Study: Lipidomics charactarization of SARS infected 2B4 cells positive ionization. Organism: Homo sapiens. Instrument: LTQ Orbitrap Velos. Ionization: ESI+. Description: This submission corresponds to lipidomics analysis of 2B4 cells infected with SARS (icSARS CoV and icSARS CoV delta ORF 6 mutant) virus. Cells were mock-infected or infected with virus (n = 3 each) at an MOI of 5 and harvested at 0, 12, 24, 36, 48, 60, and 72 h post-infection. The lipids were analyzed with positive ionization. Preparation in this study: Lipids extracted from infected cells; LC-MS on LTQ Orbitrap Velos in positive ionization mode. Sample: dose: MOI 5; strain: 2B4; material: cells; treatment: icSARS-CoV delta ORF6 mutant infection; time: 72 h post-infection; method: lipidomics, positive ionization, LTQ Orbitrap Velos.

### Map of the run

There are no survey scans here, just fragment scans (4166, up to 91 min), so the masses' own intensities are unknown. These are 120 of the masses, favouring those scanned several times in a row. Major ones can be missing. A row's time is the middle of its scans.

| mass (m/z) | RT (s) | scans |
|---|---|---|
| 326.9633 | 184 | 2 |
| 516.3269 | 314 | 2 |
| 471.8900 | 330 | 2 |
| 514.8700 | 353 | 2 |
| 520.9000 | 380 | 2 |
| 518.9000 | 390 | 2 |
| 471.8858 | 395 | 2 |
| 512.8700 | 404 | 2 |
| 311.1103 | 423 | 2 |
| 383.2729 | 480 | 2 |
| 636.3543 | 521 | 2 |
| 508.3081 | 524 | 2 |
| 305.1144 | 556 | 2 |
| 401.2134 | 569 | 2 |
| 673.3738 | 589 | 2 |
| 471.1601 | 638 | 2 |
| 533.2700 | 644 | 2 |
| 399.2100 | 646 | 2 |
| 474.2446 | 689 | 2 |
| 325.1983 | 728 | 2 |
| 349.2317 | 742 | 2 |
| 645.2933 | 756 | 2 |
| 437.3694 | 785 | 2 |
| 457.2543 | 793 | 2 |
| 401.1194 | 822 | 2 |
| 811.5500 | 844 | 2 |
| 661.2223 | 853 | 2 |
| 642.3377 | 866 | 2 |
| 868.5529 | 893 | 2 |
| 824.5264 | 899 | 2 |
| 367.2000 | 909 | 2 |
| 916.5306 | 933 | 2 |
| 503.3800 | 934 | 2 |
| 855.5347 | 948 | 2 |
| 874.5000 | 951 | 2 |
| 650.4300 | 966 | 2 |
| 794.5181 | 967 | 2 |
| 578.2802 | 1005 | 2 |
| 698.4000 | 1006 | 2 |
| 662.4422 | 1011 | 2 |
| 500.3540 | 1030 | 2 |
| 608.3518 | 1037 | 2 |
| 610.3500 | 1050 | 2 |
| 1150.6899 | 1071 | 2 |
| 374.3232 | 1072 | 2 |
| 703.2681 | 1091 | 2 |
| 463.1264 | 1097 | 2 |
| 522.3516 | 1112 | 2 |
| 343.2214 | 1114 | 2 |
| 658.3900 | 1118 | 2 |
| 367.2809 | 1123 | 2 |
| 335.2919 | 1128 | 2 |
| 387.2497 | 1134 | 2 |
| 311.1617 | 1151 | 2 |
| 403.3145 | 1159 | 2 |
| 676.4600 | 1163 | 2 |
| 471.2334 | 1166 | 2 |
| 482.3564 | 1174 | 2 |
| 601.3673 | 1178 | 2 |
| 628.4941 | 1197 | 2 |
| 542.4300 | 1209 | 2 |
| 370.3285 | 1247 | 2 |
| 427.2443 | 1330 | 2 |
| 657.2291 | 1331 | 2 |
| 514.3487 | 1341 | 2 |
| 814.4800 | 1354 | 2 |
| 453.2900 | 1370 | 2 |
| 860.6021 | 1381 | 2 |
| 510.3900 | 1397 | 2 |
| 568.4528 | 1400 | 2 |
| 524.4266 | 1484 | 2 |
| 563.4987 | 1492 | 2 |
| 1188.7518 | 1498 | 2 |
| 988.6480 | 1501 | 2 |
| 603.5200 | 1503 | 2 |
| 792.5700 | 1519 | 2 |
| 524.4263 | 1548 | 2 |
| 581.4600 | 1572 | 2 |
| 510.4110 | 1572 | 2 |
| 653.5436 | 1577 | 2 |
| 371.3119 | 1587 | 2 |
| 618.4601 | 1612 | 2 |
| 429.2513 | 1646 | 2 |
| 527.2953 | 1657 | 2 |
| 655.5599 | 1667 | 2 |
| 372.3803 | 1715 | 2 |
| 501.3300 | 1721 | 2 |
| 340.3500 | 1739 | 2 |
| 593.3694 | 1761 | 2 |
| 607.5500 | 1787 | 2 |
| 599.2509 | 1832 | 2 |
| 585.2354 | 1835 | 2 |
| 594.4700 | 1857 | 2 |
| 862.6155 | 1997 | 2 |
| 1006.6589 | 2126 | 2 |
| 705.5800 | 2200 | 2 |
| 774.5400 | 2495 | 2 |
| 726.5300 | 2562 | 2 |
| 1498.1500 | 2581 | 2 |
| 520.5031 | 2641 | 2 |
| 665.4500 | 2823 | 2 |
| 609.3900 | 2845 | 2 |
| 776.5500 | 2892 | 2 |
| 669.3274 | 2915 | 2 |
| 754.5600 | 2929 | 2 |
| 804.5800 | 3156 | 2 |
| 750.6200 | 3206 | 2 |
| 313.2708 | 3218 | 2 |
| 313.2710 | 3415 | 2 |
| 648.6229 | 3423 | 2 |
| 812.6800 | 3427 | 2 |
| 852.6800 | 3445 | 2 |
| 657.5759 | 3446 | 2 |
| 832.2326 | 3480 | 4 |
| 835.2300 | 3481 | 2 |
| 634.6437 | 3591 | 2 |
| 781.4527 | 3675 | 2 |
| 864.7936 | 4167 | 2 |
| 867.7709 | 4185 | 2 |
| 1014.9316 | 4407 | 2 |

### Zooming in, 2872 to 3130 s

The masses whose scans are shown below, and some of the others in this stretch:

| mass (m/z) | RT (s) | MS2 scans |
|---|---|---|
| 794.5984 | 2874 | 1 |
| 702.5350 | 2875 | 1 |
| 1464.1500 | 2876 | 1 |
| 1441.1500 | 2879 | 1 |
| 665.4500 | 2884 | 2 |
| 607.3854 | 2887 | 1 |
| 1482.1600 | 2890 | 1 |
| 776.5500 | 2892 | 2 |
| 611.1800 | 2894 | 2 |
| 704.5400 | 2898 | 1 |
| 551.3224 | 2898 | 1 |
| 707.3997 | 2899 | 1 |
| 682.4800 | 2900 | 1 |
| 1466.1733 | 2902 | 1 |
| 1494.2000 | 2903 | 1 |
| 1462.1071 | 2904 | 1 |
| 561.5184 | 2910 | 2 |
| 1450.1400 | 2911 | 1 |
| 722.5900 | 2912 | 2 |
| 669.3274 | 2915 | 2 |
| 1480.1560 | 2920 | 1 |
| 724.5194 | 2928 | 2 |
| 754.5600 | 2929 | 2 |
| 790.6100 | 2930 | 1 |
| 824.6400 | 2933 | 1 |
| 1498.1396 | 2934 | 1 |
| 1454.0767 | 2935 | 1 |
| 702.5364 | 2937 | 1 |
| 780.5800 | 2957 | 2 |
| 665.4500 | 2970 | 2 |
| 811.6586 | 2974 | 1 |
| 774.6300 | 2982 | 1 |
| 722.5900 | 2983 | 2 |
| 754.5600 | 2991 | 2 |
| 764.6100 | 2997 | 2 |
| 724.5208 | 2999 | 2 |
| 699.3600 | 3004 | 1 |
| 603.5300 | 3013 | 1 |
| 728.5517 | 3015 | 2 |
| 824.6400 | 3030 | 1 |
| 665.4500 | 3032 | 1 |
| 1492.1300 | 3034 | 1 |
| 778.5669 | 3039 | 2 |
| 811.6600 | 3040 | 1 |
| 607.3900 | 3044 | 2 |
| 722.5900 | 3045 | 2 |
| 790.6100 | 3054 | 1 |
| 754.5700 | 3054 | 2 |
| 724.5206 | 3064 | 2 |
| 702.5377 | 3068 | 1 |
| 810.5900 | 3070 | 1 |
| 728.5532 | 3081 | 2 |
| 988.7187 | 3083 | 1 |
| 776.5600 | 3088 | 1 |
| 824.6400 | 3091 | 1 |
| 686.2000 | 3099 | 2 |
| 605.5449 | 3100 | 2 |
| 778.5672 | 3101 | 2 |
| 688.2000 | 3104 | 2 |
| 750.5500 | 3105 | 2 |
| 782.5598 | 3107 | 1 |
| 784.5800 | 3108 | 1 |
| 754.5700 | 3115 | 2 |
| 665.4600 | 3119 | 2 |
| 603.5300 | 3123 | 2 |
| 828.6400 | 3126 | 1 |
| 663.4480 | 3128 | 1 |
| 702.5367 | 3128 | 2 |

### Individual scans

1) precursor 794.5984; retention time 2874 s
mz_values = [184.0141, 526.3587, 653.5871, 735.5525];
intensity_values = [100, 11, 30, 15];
Tentative composition C46H85NO7P+.
Peak formulas, by exact mass:
735.5525 = C43H78NO6P+•
184.0141 = C7H7NO3P+

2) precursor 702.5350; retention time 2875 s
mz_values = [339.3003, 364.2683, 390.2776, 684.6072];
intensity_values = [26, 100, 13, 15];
Tentative composition C39H77NO7P+. A better scan would help confirm this.

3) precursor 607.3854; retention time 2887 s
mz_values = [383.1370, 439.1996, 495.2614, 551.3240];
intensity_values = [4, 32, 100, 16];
Likely formula C38H55O4P ([M+H]+, ion C38H56O4P+). Likely class: Organic phosphoric acids and derivatives.
Chance of each structure for C38H55O4P [M+H]+:
CC(C)(C)c1ccc(OP(=O)(Oc2ccc(C(C)(C)C)cc2C(C)(C)C)Oc2ccc(C(C)(C)C)cc2C(C)(C)C)cc1 (in silico) (0.16)
(2-tert-butylphenyl) bis(2,4-ditert-butylphenyl) phosphate, CC(C)(C)c1ccc(OP(=O)(Oc2ccccc2C(C)(C)C)Oc2ccc(C(C)(C)C)cc2C(C)(C)C)c(C(C)(C)C)c1 (0.04)
not listed (0.80)
Peak formulas, by exact mass:
551.3240 = C34H48O4P+ (loss of C4H8)
495.2614 = C30H40O4P+ (loss of C8H16)
439.1996 = C26H32O4P+ (loss of C12H24)
383.1370 = C22H24O4P+

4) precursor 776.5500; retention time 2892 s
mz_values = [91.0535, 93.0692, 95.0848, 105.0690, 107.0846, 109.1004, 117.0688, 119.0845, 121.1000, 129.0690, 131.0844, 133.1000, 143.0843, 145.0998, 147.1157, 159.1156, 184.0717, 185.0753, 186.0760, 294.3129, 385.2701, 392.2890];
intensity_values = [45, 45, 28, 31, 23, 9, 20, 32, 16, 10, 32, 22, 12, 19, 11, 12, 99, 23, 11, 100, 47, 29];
The ion is C45H79NO7P+. Likely class: Glycerophospholipids.
Peak formulas, by exact mass:
392.2890 = C20H43NO4P+
385.2701 = C25H37O3+
294.3129 = C20H40N+
184.0717 = C5H15NO4P+
159.1156 = C12H15+
147.1157 = C11H15+
145.0998 = C11H13+
143.0843 = C11H11+
133.1000 = C10H13+
131.0844 = C10H11+
129.0690 = C10H9+
121.1000 = C9H13+
119.0845 = C9H11+
117.0688 = C9H9+
109.1004 = C8H13+
107.0846 = C8H11+
105.0690 = C8H9+
95.0848 = C7H11+
93.0692 = C7H9+
91.0535 = C7H7+

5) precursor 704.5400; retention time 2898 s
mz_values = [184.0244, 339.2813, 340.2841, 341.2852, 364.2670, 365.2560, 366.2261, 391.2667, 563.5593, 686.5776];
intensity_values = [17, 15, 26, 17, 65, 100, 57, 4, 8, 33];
Tentative composition C42H74NO7+. A better scan would help confirm this.

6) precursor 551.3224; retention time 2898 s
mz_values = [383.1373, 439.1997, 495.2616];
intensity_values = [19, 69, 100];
Likely formula C34H47O4P ([M+H]+, ion C34H48O4P+).
Chance of each structure for C34H47O4P [M+H]+:
bis(2,4-ditert-butylphenyl) phenyl phosphate, CC(C)(C)c1ccc(OP(=O)(Oc2ccccc2)Oc2ccc(C(C)(C)C)cc2C(C)(C)C)c(C(C)(C)C)c1 (0.14)
CC(C)(C)c1ccc(OP(=O)(Oc2ccc(C(C)(C)C)cc2)Oc2ccc(C(C)(C)C)cc2C(C)(C)C)cc1 (in silico) (0.03)
not listed (0.83)
Peak formulas, by exact mass:
495.2616 = C30H40O4P+ (loss of C4H8)
439.1997 = C26H32O4P+ (loss of C8H16)
383.1373 = C22H24O4P+ (loss of C12H24)

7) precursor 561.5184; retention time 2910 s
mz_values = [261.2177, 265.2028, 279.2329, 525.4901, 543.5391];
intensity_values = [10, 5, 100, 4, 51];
Tentative composition C37H69O3+. A better scan would help confirm this.

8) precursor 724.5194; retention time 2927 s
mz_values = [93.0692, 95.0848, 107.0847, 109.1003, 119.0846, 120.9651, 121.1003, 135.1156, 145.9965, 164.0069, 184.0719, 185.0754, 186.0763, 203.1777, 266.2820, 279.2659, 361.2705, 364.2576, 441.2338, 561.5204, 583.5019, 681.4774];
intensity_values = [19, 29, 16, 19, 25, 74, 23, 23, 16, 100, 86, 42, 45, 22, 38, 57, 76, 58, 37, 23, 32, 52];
Tentative composition C41H75NO7P+. Likely class: Glycerophospholipids.
Peak formulas, by exact mass:
681.4774 = C39H70O7P+ (loss of C2H5N)
583.5019 = C39H67O3+ (loss of C2H8NO4P)
561.5204 = C37H69O3+ (loss of C4H6NO4P)
364.2576 = C18H39NO4P+
361.2705 = C23H37O3+
279.2659 = C19H35O+
266.2820 = C18H36N+
203.1777 = C15H23+
184.0719 = C5H15NO4P+
135.1156 = C10H15+
121.1003 = C9H13+
119.0846 = C9H11+
109.1003 = C8H13+
107.0847 = C8H11+
95.0848 = C7H11+
93.0692 = C7H9+

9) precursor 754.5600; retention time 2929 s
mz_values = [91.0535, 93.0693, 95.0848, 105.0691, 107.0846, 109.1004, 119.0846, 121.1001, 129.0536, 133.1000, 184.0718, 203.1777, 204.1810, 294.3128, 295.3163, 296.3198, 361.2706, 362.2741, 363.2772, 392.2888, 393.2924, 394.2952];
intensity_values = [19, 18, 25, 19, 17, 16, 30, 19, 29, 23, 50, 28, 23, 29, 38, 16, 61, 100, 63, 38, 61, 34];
Fragments with one fitting formula: 133.1000 C10H13+, 129.0536 C6H9O3+, 121.1001 C9H13+, 119.0846 C9H11+, 109.1004 C8H13+, 107.0846 C8H11+, 105.0691 C8H9+, 95.0848 C7H11+, 93.0693 C7H9+, 91.0535 C7H7+. Possible markers: 91.0535 (benzyl or tropylium). No formula scored well. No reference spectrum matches.

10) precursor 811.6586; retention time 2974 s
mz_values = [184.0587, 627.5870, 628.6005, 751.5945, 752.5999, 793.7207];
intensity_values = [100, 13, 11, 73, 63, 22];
Tentative composition C47H92N2O6P+.
Peak formulas, by exact mass:
752.5999 = C45H85O6P+•
751.5945 = C45H84O6P+ (loss of C2H8N2)

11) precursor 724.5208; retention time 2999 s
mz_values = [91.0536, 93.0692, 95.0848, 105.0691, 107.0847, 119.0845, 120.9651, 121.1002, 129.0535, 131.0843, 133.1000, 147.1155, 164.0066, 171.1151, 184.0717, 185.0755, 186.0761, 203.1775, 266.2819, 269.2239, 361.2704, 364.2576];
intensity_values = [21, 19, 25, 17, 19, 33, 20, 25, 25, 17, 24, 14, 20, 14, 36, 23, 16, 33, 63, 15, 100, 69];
The ion is C41H75NO7P+.
Peak formulas, by exact mass:
364.2576 = C18H39NO4P+
361.2704 = C23H37O3+
269.2239 = C20H29+
266.2819 = C18H36N+
203.1775 = C15H23+
184.0717 = C5H15NO4P+
171.1151 = C13H15+
147.1155 = C11H15+
133.1000 = C10H13+
131.0843 = C10H11+
129.0535 = C6H9O3+
121.1002 = C9H13+
119.0845 = C9H11+
107.0847 = C8H11+
105.0691 = C8H9+
95.0848 = C7H11+
93.0692 = C7H9+
91.0536 = C7H7+

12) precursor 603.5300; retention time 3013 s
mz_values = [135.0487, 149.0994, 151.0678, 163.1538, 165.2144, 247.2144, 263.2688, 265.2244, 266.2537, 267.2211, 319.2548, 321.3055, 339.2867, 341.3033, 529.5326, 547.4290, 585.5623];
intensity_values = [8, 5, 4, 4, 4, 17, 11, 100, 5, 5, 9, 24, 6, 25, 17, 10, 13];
Tentative composition C39H71O4+.

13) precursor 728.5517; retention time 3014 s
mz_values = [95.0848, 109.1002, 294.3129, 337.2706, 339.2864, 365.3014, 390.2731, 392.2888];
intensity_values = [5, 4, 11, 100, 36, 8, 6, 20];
The ion is C41H79NO7P+.
Peak formulas, by exact mass:
392.2888 = C20H43NO4P+
390.2731 = C20H41NO4P+
365.3014 = C23H41O3+
339.2864 = C21H39O3+
337.2706 = C21H37O3+
294.3129 = C20H40N+
109.1002 = C8H13+
95.0848 = C7H11+

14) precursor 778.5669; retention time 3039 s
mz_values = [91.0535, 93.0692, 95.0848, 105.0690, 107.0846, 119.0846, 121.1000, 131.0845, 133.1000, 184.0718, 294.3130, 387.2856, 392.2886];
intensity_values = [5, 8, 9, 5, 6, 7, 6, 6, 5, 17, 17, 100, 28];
The ion is C45H81NO7P+.
Peak formulas, by exact mass:
392.2886 = C20H43NO4P+
387.2856 = C25H39O3+
294.3130 = C20H40N+
184.0718 = C5H15NO4P+
133.1000 = C10H13+
131.0845 = C10H11+
121.1000 = C9H13+
119.0846 = C9H11+
107.0846 = C8H11+
105.0690 = C8H9+
95.0848 = C7H11+
93.0692 = C7H9+
91.0535 = C7H7+

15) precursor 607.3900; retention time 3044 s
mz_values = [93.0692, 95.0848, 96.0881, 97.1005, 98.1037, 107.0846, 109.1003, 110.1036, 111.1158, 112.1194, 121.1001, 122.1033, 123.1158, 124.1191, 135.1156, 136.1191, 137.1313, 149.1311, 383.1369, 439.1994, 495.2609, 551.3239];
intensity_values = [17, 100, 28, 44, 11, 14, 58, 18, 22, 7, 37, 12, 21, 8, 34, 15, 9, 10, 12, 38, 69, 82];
Fragments with one fitting formula: 149.1311 C11H17+, 137.1313 C10H17+, 135.1156 C10H15+, 123.1158 C9H15+, 121.1001 C9H13+, 111.1158 C8H15+, 109.1003 C8H13+, 107.0846 C8H11+, 97.1005 C7H13+, 95.0848 C7H11+, 93.0692 C7H9+. No formula scored well. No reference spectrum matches.

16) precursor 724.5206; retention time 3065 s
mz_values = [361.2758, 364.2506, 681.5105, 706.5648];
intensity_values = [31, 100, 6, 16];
The ion is C41H75NO7P+.

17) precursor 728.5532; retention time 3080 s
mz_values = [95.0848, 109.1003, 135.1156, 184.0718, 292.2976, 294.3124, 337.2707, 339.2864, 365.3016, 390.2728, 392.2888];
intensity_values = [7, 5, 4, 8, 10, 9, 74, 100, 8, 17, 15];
Likely formula C41H78NO7P ([M+H]+, ion C41H79NO7P+). Likely class: Glycerophospholipids.
Peak formulas, by exact mass:
392.2888 = C20H43NO4P+
390.2728 = C20H41NO4P+
365.3016 = C23H41O3+
339.2864 = C21H39O3+
337.2707 = C21H37O3+
294.3124 = C20H40N+
292.2976 = C20H38N+
184.0718 = C5H15NO4P+
135.1156 = C10H15+
109.1003 = C8H13+
95.0848 = C7H11+

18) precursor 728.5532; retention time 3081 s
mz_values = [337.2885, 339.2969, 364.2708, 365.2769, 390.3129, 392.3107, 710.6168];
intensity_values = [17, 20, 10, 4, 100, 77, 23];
Tentative composition C41H79NO7P+. A better scan would help confirm this.

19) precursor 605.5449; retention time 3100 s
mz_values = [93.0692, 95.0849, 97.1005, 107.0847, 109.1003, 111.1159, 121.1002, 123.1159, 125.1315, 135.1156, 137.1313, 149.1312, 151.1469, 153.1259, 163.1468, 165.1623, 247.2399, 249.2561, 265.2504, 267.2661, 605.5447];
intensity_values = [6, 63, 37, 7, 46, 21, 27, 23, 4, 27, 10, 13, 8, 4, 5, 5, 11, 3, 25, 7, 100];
Likely formula C39H74O5 ([M+H-H2O]+, ion C39H73O4+). Likely class: Glycerolipids.
Peak formulas, by exact mass:
605.5447 = precursor
267.2661 = C18H35O+
265.2504 = C18H33O+
249.2561 = C18H33+
247.2399 = C18H31+
165.1623 = C12H21+
163.1468 = C12H19+
153.1259 = C10H17O+
151.1469 = C11H19+
149.1312 = C11H17+
137.1313 = C10H17+
135.1156 = C10H15+
125.1315 = C9H17+
123.1159 = C9H15+
121.1002 = C9H13+
111.1159 = C8H15+
109.1003 = C8H13+
107.0847 = C8H11+
97.1005 = C7H13+
95.0849 = C7H11+
93.0692 = C7H9+

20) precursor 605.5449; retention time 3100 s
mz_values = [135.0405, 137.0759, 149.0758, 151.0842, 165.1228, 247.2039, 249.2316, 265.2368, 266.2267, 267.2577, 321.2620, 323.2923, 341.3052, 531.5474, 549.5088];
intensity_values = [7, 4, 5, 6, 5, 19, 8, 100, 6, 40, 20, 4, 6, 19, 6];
The ion is C39H73O4+. A better scan would help confirm this.

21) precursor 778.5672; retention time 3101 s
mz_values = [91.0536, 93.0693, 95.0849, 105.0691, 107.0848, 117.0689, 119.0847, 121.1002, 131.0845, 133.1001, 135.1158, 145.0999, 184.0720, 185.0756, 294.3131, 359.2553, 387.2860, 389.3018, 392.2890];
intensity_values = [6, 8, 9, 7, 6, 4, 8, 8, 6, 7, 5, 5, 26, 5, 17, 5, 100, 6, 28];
The ion is C45H81NO7P+. Likely class: Glycerophospholipids.
Peak formulas, by exact mass:
392.2890 = C20H43NO4P+
389.3018 = C25H41O3+
387.2860 = C25H39O3+
359.2553 = C23H35O3+
294.3131 = C20H40N+
184.0720 = C5H15NO4P+
145.0999 = C11H13+
135.1158 = C10H15+
133.1001 = C10H13+
131.0845 = C10H11+
121.1002 = C9H13+
119.0847 = C9H11+
117.0689 = C9H9+
107.0848 = C8H11+
105.0691 = C8H9+
95.0849 = C7H11+
93.0693 = C7H9+
91.0536 = C7H7+

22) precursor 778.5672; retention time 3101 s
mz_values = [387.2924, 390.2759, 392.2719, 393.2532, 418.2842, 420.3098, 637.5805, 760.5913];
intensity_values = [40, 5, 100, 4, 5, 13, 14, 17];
Tentative composition C45H81NO7P+.

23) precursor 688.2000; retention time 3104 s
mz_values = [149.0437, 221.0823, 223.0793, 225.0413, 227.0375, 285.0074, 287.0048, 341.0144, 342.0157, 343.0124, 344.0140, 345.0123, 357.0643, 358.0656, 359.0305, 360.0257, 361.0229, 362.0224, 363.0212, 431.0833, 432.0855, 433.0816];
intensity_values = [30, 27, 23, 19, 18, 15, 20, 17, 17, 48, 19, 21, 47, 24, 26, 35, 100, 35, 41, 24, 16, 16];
Tentative formulas, best first: C33H38NO13S+, score 0.46. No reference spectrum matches.

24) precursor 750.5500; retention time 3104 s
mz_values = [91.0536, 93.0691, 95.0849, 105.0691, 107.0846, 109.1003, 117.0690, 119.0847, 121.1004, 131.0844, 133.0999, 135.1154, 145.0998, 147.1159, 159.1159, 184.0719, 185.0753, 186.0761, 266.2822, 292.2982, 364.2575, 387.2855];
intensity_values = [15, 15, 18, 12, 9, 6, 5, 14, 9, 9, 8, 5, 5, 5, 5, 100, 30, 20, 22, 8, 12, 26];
Fragments with one fitting formula: 147.1159 C11H15+, 133.0999 C10H13+, 131.0844 C10H11+, 121.1004 C9H13+, 119.0847 C9H11+, 117.0690 C9H9+, 109.1003 C8H13+, 107.0846 C8H11+, 105.0691 C8H9+, 95.0849 C7H11+, 93.0691 C7H9+, 91.0536 C7H7+. Possible markers: 91.0536 (benzyl or tropylium). No formula scored well. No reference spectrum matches.

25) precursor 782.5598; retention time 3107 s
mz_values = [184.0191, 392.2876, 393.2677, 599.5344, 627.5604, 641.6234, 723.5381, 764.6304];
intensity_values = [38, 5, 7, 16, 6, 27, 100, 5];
Tentative composition C42H82NNaO8P+.

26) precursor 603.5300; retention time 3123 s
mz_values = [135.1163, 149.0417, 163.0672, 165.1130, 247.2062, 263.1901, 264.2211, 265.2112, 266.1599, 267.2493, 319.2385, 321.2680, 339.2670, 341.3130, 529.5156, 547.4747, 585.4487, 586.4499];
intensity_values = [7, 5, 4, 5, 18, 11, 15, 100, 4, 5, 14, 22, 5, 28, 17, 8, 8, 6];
Tentative composition C39H71O4+.

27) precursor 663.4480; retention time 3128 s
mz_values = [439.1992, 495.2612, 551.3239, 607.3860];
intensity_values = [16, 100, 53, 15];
Tris(2,4-di-tert-butylphenyl)phosphate, C42H63O4P, [M+H]+, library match (level 2). SMILES CC(C)(C)c1ccc(OP(=O)(Oc2ccc(C(C)(C)C)cc2C(C)(C)C)Oc2ccc(C(C)(C)C)cc2C(C)(C)C)c(C(C)(C)C)c1. Class: Organic phosphoric acids and derivatives.
Peak formulas, by exact mass:
607.3860 = C38H56O4P+ (loss of C4H8)
551.3239 = C34H48O4P+ (loss of C8H16)
495.2612 = C30H40O4P+ (loss of C12H24)
439.1992 = C26H32O4P+

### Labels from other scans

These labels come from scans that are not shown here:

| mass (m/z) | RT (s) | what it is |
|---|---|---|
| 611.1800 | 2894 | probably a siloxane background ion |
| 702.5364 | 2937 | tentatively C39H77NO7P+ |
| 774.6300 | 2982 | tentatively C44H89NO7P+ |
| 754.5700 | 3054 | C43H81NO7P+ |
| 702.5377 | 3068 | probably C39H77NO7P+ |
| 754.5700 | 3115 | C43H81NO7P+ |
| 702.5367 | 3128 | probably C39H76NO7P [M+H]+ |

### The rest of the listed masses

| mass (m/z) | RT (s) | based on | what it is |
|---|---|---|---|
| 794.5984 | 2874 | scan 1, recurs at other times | tentatively C46H85NO7P+ (perhaps background, or a peak's tail) |
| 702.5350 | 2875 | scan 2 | tentatively C39H77NO7P+ |
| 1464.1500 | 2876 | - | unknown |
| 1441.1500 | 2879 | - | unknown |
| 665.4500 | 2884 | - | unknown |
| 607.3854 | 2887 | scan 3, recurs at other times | probably C38H55O4P [M+H]+ (perhaps background, or a peak's tail) |
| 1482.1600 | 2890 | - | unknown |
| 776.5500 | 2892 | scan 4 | C45H79NO7P+ |
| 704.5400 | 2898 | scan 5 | tentatively C42H74NO7+ |
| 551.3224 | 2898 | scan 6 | probably C34H47O4P [M+H]+ |
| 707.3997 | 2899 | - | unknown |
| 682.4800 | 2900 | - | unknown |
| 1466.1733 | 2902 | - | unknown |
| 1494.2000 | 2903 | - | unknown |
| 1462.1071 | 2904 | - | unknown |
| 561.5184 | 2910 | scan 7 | tentatively C37H69O3+ |
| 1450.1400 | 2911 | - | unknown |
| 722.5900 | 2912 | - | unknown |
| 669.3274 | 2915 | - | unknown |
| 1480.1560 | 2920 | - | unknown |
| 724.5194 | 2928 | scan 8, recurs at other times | tentatively C41H75NO7P+ (perhaps background, or a peak's tail) |
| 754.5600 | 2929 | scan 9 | unknown |
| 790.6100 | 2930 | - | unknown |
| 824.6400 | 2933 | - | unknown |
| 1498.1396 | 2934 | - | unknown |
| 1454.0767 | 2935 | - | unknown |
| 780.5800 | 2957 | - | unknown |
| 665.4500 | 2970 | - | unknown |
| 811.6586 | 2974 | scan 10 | tentatively C47H92N2O6P+ |
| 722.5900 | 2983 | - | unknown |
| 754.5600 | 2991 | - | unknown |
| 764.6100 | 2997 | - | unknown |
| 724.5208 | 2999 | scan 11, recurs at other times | C41H75NO7P+ (perhaps background, or a peak's tail) |
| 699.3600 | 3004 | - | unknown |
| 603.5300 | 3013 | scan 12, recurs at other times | tentatively C39H71O4+ (perhaps background, or a peak's tail) |
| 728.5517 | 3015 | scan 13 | C41H79NO7P+ |
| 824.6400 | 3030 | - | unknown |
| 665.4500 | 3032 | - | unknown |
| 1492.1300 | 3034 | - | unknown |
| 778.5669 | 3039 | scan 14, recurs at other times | C45H81NO7P+ (perhaps background, or a peak's tail) |
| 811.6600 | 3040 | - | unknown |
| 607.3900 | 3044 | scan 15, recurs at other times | unknown (perhaps background, or a peak's tail) |
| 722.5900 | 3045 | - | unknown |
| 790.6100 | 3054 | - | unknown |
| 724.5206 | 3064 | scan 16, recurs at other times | C41H75NO7P+ (perhaps background, or a peak's tail) |
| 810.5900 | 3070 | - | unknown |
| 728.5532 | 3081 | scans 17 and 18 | probably C41H78NO7P [M+H]+ |
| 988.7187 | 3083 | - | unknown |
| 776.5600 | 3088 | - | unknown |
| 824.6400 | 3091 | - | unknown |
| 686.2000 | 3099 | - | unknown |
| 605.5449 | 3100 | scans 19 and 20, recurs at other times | probably C39H74O5 [M+H-H2O]+ (perhaps background, or a peak's tail) |
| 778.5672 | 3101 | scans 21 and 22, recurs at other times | C45H81NO7P+ (perhaps background, or a peak's tail) |
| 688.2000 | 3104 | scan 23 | unknown |
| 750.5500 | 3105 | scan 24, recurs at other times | unknown (perhaps background, or a peak's tail) |
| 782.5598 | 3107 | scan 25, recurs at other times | tentatively C42H82NNaO8P+ (perhaps background, or a peak's tail) |
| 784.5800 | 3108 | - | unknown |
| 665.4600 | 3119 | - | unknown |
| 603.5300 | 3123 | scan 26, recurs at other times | tentatively C39H71O4+ (perhaps background, or a peak's tail) |
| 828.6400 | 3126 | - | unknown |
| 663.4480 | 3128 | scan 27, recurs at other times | putatively Tris(2,4-di-tert-butylphenyl)phosphate, C42H63O4P [M+H]+, usually a lab contaminant (perhaps background, or a peak's tail) |